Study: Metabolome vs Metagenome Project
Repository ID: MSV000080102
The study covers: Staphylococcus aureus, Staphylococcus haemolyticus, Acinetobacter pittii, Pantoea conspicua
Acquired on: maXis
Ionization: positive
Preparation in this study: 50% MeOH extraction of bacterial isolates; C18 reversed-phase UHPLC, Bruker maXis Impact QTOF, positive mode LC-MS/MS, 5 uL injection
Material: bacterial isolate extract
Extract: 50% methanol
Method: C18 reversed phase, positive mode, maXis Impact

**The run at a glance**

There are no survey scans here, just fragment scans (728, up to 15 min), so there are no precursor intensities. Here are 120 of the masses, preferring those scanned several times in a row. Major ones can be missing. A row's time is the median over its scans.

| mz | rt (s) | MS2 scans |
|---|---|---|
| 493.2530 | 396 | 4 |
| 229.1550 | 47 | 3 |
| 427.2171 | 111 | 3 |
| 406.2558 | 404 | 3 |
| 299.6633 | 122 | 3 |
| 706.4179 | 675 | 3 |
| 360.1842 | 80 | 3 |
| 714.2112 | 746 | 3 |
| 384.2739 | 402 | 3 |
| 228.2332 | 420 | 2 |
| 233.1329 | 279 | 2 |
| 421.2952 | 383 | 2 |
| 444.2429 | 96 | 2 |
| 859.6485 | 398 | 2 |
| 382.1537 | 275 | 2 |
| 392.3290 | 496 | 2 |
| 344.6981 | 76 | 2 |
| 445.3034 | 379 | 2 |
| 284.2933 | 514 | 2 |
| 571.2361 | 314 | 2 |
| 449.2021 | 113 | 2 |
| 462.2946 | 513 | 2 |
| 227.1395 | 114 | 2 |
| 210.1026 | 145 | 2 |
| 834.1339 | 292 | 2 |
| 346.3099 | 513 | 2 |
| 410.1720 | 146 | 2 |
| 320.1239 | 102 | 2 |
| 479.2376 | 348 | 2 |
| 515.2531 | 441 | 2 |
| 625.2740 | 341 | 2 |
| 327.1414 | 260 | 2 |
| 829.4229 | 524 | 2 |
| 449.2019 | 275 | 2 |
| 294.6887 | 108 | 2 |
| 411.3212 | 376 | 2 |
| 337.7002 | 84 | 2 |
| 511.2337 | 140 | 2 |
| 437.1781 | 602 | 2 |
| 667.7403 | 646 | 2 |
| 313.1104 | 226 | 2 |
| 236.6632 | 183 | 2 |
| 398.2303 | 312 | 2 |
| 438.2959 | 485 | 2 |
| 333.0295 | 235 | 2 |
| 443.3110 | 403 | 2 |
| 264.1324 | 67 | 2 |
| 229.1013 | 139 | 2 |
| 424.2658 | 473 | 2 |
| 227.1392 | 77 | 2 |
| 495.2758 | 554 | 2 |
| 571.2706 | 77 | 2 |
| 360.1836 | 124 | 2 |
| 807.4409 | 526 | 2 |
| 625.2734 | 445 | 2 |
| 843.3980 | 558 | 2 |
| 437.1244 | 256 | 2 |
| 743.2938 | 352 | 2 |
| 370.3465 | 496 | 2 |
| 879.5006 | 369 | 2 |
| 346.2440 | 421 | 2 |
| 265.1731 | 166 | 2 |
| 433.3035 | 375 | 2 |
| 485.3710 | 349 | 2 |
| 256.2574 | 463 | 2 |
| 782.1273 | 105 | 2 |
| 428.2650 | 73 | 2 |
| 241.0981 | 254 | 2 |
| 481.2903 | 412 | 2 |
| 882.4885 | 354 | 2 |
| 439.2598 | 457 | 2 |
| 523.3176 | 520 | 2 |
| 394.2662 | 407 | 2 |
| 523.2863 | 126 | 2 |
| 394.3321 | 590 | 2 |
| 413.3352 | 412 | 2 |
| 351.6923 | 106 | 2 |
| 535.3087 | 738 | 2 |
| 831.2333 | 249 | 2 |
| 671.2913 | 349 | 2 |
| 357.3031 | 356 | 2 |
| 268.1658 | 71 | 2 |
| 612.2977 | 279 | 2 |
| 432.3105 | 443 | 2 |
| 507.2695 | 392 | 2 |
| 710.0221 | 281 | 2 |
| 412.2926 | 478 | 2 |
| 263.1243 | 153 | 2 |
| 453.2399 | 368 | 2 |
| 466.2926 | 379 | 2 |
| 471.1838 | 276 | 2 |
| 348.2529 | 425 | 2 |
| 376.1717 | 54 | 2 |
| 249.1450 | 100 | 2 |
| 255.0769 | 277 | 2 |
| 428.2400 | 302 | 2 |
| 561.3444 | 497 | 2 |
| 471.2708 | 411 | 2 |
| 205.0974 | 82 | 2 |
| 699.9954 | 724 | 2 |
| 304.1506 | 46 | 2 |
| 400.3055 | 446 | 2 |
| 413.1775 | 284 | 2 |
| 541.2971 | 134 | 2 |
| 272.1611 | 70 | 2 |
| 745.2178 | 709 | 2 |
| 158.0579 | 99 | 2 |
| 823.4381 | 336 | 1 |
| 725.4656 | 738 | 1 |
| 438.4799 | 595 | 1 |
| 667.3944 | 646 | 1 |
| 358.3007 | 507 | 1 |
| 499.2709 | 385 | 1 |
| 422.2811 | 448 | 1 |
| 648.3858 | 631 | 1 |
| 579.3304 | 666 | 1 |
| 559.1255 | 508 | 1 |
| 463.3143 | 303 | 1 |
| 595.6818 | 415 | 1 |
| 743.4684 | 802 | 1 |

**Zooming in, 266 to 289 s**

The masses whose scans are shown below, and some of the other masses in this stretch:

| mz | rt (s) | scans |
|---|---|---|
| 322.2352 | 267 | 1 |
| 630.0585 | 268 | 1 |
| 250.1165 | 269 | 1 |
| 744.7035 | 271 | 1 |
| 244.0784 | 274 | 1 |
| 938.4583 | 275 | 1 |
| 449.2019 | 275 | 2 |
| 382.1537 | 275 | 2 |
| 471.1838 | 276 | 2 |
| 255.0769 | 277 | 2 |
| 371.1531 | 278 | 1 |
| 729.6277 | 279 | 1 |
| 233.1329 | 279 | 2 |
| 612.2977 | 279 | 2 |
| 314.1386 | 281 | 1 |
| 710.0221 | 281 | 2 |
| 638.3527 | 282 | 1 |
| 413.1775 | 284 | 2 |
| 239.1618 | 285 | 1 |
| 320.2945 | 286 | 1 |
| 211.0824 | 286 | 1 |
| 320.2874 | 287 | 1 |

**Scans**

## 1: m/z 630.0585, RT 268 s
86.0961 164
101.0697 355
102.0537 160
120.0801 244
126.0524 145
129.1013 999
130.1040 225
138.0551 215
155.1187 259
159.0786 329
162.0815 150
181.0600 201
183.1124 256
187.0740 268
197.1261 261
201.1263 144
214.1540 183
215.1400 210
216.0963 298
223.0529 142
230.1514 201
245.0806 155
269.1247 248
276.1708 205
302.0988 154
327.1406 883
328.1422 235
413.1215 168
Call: By mass alone: 138.0551 C7H8NO2+, 120.0801 C8H10N+, 102.0537 C4H8NO2+, 101.0697 C4H9N2O+, 86.0961 C5H12N+.

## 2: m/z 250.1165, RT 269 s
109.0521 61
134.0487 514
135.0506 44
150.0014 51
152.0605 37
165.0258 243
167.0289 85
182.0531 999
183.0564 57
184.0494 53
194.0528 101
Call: Mass differences fit C4H8 to 194.0528, C5H8 to 182.0531.

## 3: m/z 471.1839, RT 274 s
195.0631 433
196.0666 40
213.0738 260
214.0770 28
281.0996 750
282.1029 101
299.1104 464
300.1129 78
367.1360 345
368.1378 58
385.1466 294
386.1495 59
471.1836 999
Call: Likely CC(O)CC(=O)OC(C)CC(=O)OC(C)CC(=O)OC(C)CC(=O)OC(C)CC(=O)O (C20H32O11, [M+Na]+).
Possible structures for C20H32O11 [M+Na]+ (probability): 78% CC(O)CC(=O)OC(C)CC(=O)OC(C)CC(=O)OC(C)CC(=O)OC(C)CC(=O)O; 22% none of these
Assigned peaks: 195.0631 C8H12NaO4+; 213.0738 C8H14NaO5+; 471.1836 C20H32NaO11+ precursor

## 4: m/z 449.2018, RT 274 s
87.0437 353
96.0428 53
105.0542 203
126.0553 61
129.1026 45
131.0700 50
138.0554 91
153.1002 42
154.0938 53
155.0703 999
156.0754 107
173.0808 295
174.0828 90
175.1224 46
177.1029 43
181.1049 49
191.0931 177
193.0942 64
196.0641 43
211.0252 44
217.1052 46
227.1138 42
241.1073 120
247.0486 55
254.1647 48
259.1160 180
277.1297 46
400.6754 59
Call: Elutes with scan 3, and the two masses fit one molecule, C20H32O11, as [M+Na]+ there and [M+H]+ here. The ion is then C20H33O11+.
Possible structures (probability): 51% CC(O)CC(=O)OC(C)CC(=O)OC(C)CC(=O)OC(C)CC(=O)OC(C)CC(=O)O as [M+H]+; 6% CC(O)CC(=O)OC(C)CC(=O)OCC(OC(=O)CC(C)OC(=O)CC(C)O)C(O)CO as [M+H-H2O]+; 5% CC(O)CC(=O)OC(C)CC(=O)OCC(O)C(O)COC(=O)CC(C)OC(=O)CC(C)O as [M+H-H2O]+; 5% CC(O)CC(=O)OC(C)CC(=O)OC(CO)C(CO)OC(=O)CC(C)OC(=O)CC(C)O as [M+H-H2O]+; 4% CC(O)CC(=O)OCC(OC(=O)CC(C)O)C(COC(=O)CC(C)O)OC(=O)CC(C)O as [M+H-H2O]+; 29% none of these
Assigned peaks: 87.0437 C4H7O2+; 105.0542 C4H9O3+; 131.0700 C6H11O3+; 155.0703 C8H11O3+; 173.0808 C8H13O4+; 217.1052 C10H17O5+; 241.1073 C12H17O5+; 259.1160 C12H19O6+

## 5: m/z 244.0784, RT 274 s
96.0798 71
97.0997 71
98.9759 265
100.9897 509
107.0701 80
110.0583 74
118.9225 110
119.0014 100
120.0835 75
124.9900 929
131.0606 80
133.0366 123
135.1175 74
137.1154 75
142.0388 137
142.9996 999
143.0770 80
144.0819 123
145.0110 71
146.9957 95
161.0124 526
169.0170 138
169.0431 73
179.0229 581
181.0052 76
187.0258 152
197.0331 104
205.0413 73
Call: By mass alone: 107.0701 C4H11O3+.

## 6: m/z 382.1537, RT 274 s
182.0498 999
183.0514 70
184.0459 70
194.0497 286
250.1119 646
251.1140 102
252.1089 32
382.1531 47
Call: Likely CSc1nc(NCC=C(C)C)c2ncn(C3OC(CO)C(O)C3O)c2n1 (C16H23N5O4S, [M+H]+).
Possible structures for C16H23N5O4S [M+H]+ (probability): 74% CSc1nc(NCC=C(C)C)c2ncn(C3OC(CO)C(O)C3O)c2n1; 26% none of these
Assigned peaks: 182.0498 C6H8N5S+; 184.0459 C5H6N5O3+; 194.0497 C7H8N5S+; 250.1119 C11H16N5S+ (*n1cnc2c(NCC=C(C)C)nc(SC)nc21); 382.1531 C16H24N5O4S+ precursor

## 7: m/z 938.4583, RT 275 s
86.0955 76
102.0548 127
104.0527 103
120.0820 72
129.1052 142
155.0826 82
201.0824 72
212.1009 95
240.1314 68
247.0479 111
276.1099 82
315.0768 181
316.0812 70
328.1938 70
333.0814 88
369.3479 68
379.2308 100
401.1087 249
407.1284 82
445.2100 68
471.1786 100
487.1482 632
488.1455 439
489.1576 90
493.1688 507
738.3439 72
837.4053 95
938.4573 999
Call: By mass alone: 102.0548 C4H8NO2+, 86.0955 C5H12N+.

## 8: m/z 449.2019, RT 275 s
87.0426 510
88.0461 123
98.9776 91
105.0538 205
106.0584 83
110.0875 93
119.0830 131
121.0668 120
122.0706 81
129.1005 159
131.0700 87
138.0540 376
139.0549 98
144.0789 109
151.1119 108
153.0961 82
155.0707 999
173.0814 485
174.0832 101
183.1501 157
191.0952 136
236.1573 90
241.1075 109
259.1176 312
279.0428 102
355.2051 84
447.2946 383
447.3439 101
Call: Comes out with scan 3, and together they fit one molecule, C20H32O11, as [M+Na]+ there and [M+H]+ here. Without that clue: By mass alone: 155.0707 C8H11O3+, 151.1119 C10H15O+, 122.0706 C6H8N3+, 105.0538 C4H9O3+.

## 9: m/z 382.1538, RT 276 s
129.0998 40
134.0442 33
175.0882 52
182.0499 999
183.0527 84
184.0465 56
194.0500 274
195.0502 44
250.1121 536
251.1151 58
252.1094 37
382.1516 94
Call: Likely CSc1nc(NCC=C(C)C)c2ncn(C3OC(CO)C(O)C3O)c2n1 (C16H23N5O4S, [M+H]+).
Possible structures for C16H23N5O4S [M+H]+ (probability): 72% CSc1nc(NCC=C(C)C)c2ncn(C3OC(CO)C(O)C3O)c2n1; 28% none of these
Assigned peaks: 184.0465 C5H6N5O3+; 195.0502 C7H7N4O3+; 250.1121 C11H16N5S+ (*n1cnc2c(NCC=C(C)C)nc(SC)nc21); 382.1516 C16H24N5O4S+ precursor

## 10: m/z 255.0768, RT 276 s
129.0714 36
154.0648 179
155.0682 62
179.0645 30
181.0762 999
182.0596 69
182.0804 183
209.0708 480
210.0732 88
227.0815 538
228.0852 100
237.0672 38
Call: Likely formula C14H10N2O3 ([M+H]+, ion C14H11N2O3+).
Possible structures for C14H10N2O3 [M+H]+ (probability): 15% 9H-Pyrido(3,4-b)indole-3-carboxylic acid, 1-acetyl-, CC(=O)c1nc(C(=O)O)cc2c1[nH]c1ccccc12; 10% O=C(O)c1cc2c([nH]c3ccccc32)c(C=CO)n1 (in silico); 75% none of these
Assigned peaks: 154.0648 C11H8N+; 181.0762 C12H9N2+; 182.0596 C12H8NO+; 209.0708 C13H9N2O+; 227.0815 C13H11N2O2+

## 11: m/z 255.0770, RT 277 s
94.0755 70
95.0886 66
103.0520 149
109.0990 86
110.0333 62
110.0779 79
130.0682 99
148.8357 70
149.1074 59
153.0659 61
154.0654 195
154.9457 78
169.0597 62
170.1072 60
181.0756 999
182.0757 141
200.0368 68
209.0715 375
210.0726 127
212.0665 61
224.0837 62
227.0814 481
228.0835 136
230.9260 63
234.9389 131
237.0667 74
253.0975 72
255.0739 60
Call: Likely formula C14H10N2O3 ([M+H]+, ion C14H11N2O3+).
Assigned peaks: 154.0654 C11H8N+; 181.0756 C12H9N2+; 209.0715 C13H9N2O+; 227.0814 C13H11N2O2+; 237.0667 C14H9N2O2+; 255.0739 C14H11N2O3+ precursor

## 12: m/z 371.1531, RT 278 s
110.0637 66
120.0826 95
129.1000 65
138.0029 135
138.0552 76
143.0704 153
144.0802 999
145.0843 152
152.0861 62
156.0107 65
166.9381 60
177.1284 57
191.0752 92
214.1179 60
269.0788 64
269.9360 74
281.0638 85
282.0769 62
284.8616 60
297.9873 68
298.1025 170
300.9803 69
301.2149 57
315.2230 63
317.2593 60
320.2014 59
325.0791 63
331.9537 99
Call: By mass alone: 144.0802 C10H10N+, 143.0704 C7H11O3+, 138.0552 C7H8NO2+.

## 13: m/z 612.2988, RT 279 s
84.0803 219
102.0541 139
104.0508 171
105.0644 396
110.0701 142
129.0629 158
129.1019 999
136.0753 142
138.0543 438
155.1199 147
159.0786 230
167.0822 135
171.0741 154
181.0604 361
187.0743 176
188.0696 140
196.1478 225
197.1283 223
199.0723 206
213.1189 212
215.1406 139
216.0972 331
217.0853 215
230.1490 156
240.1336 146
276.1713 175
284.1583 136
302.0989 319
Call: By mass alone: 110.0701 C5H8N3+, 102.0541 C4H8NO2+, 84.0803 C5H10N+.

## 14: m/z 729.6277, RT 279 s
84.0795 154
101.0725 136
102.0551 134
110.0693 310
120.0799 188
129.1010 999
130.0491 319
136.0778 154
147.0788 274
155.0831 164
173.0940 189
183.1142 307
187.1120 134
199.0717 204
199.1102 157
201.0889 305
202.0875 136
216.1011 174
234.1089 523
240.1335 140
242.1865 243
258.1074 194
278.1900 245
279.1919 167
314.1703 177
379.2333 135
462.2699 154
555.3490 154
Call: By mass alone: 130.0491 C5H8NO3+, 120.0799 C8H10N+, 102.0551 C4H8NO2+.

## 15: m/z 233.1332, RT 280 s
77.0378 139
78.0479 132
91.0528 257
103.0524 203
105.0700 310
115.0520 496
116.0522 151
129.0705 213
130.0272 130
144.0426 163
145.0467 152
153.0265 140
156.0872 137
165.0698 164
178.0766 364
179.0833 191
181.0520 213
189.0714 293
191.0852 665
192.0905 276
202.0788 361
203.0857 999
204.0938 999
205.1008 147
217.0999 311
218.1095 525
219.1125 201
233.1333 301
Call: Ion formula probably C18H17+. This spectrum alone may not be enough to confirm it.

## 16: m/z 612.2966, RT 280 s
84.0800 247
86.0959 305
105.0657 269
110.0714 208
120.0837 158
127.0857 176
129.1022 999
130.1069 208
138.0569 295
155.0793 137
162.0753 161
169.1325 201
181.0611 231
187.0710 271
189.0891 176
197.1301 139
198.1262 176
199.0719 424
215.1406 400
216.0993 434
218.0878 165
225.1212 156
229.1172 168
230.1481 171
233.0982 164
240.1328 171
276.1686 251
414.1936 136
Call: By mass alone: 129.1022 C6H13N2O+, 86.0959 C5H12N+, 84.0800 C5H10N+.

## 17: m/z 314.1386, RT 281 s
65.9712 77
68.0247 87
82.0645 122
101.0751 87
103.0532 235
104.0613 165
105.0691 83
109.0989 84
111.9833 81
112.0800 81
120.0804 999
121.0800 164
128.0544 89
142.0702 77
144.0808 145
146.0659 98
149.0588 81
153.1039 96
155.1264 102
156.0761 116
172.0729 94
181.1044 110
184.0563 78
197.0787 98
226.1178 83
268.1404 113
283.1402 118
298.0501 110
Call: Likely formula C18H19NO4 ([M+H]+, ion C18H20NO4+).
Assigned peaks: 82.0645 C5H8N+; 103.0532 C8H7+; 104.0613 C8H8+•; 105.0691 C8H9+; 120.0804 C8H10N+; 144.0808 C10H10N+; 149.0588 C9H9O2+

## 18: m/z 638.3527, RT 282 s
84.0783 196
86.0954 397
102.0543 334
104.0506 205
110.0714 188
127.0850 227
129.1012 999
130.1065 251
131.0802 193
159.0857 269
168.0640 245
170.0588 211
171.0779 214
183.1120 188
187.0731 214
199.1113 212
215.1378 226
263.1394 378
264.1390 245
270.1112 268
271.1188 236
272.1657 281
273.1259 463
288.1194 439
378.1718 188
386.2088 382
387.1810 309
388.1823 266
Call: By mass alone: 131.0802 C5H11N2O2+, 102.0543 C4H8NO2+, 86.0954 C5H12N+.

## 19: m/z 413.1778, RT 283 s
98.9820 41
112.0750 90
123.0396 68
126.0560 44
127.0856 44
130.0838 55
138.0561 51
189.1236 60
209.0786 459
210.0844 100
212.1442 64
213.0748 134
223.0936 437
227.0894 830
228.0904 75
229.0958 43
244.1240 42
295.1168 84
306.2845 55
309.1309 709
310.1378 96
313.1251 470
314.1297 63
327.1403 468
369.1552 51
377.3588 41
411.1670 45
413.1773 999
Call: Likely formula C18H30O9 ([M+Na]+, ion C18H30NaO9+).
Assigned peaks: 189.1236 C11H18NaO+; 209.0786 C9H14NaO4+; 213.0748 C10H13O5+; 223.0936 C10H16NaO4+; 295.1168 C15H19O6+; 313.1251 C13H22NaO7+; 327.1403 C14H24NaO7+; 413.1773 C18H30NaO9+ precursor

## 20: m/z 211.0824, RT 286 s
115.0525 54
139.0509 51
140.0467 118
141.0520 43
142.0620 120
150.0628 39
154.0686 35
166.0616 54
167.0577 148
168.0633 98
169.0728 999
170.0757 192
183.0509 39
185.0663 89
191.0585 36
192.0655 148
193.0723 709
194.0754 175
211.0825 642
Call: Level 4: C8H10N4O3 | [M+H]+.
Assigned peaks: 166.0616 C7H8N3O2+; 185.0663 C6H9N4O3+; 193.0723 C8H9N4O2+; 211.0825 C8H11N4O3+ precursor

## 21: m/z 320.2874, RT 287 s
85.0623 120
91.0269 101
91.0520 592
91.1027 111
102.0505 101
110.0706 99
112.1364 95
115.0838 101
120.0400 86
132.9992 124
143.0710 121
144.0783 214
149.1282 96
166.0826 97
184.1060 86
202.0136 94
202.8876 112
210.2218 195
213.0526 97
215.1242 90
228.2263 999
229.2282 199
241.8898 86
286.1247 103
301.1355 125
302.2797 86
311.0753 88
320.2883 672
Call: By mass alone: 110.0706 C5H8N3+.

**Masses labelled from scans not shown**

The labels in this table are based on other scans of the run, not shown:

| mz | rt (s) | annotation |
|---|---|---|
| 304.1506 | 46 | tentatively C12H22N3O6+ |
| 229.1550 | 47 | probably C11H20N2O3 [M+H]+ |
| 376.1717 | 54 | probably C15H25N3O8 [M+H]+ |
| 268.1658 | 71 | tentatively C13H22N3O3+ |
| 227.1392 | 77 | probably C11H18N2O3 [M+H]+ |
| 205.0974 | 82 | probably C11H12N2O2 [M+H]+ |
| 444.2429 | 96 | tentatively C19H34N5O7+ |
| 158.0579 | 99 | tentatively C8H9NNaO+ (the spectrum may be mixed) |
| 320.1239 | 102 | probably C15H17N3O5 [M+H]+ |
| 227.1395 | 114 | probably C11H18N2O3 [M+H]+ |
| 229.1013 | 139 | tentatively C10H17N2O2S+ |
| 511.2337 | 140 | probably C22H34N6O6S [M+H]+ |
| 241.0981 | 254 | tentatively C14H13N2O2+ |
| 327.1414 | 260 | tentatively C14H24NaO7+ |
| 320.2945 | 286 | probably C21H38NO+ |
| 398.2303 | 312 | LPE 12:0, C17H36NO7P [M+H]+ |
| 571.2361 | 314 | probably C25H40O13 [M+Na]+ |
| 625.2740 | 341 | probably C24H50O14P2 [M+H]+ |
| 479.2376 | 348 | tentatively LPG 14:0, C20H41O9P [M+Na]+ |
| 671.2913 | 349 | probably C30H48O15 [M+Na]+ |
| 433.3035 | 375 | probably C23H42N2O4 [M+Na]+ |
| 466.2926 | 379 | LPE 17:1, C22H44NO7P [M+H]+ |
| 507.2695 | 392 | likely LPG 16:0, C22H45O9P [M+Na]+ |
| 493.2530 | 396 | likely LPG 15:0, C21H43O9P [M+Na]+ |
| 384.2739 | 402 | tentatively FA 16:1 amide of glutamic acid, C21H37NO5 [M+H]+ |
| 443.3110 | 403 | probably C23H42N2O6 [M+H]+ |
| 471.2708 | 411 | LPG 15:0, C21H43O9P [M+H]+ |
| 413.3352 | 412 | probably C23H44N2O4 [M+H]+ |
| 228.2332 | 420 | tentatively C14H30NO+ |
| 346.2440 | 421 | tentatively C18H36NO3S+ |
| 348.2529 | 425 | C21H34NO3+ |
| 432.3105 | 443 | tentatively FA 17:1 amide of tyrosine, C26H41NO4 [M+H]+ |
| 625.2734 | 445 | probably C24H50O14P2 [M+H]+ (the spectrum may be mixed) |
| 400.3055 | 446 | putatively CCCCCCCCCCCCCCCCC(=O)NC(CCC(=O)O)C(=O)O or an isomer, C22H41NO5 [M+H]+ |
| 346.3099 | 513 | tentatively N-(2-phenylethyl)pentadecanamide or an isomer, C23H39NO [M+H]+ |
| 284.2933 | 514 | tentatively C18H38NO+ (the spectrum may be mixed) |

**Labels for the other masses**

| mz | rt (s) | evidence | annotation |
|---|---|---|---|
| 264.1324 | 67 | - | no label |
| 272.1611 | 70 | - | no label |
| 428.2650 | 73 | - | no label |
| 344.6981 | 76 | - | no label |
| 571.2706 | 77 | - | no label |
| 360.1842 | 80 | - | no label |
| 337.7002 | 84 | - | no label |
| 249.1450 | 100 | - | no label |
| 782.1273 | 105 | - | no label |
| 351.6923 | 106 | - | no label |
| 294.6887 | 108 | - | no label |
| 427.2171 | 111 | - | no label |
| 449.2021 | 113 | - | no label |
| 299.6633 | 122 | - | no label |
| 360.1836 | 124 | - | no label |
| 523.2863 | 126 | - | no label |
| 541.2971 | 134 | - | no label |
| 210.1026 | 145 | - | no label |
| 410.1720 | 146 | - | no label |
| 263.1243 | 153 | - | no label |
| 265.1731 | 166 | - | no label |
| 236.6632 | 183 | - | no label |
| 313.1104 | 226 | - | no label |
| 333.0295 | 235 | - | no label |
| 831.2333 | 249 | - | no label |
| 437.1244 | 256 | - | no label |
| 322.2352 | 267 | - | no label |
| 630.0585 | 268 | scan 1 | no label |
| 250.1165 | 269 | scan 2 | no label |
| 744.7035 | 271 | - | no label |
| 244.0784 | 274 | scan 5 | no label |
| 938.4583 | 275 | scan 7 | no label |
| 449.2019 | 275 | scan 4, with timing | probably [M+H]+ of the molecule that gives 471.1838 (C20H32O11) |
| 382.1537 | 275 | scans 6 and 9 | likely CSc1nc(NCC=C(C)C)c2ncn(C3OC(CO)C(O)C3O)c2n1, C16H23N5O4S [M+H]+ |
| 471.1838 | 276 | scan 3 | likely CC(O)CC(=O)OC(C)CC(=O)OC(C)CC(=O)OC(C)CC(=O)OC(C)CC(=O)O, C20H32O11 [M+Na]+ |
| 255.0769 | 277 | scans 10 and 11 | probably C14H10N2O3 [M+H]+ |
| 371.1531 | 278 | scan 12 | no label |
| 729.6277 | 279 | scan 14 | no label |
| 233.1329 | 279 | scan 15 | tentatively C18H17+ |
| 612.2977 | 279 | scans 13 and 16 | no label |
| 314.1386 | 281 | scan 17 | probably C18H19NO4 [M+H]+ |
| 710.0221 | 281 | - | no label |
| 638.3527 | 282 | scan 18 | no label |
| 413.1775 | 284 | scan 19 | probably C18H30O9 [M+Na]+ |
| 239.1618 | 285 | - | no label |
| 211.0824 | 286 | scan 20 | probably C8H10N4O3 [M+H]+ |
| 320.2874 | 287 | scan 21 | no label |
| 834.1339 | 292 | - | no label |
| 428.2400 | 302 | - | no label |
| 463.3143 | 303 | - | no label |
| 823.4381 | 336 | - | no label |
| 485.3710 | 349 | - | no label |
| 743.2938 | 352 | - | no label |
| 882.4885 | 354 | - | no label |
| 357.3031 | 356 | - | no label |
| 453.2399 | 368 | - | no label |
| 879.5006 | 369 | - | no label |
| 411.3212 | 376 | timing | probably [M+H]+ of the molecule that gives 433.3035 (C23H42N2O4) |
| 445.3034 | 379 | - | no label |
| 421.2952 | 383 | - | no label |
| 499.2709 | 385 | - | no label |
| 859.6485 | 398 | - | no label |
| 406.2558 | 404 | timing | probably [M+Na]+ of the molecule that gives 384.2739 (tentatively FA 16:1 amide of glutamic acid) |
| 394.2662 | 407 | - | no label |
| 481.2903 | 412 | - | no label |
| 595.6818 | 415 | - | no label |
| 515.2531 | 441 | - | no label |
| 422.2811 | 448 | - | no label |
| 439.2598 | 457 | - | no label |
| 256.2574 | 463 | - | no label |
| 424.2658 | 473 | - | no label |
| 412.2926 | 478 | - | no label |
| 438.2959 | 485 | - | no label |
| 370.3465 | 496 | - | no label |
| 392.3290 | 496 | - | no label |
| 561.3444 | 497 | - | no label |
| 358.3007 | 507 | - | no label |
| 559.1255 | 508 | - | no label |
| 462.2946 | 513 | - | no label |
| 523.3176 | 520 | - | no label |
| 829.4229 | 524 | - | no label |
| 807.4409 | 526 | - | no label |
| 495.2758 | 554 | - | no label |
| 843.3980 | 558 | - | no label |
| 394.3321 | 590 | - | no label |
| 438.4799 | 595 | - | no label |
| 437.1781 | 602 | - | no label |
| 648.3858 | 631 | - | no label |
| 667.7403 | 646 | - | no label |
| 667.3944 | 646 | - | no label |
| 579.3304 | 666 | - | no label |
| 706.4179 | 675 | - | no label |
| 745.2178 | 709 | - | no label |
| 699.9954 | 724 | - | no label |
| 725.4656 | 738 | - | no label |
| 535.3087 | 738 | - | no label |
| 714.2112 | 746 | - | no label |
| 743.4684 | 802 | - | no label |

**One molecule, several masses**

- At 276 s, 2 masses probably come from one molecule, likely CC(O)CC(=O)OC(C)CC(=O)OC(C)CC(=O)OC(C)CC(=O)OC(C)CC(=O)O (C20H32O11): 471.1838 [M+Na]+ and 449.2019 [M+H]+.
- At 375 s, 2 masses probably come from one molecule, C23H42N2O4: 433.3035 [M+Na]+ and 411.3212 [M+H]+.
- At 402 s, 2 masses probably come from one molecule, tentatively FA 16:1 amide of glutamic acid (C21H37NO5): 384.2739 [M+H]+ and 406.2558 [M+Na]+.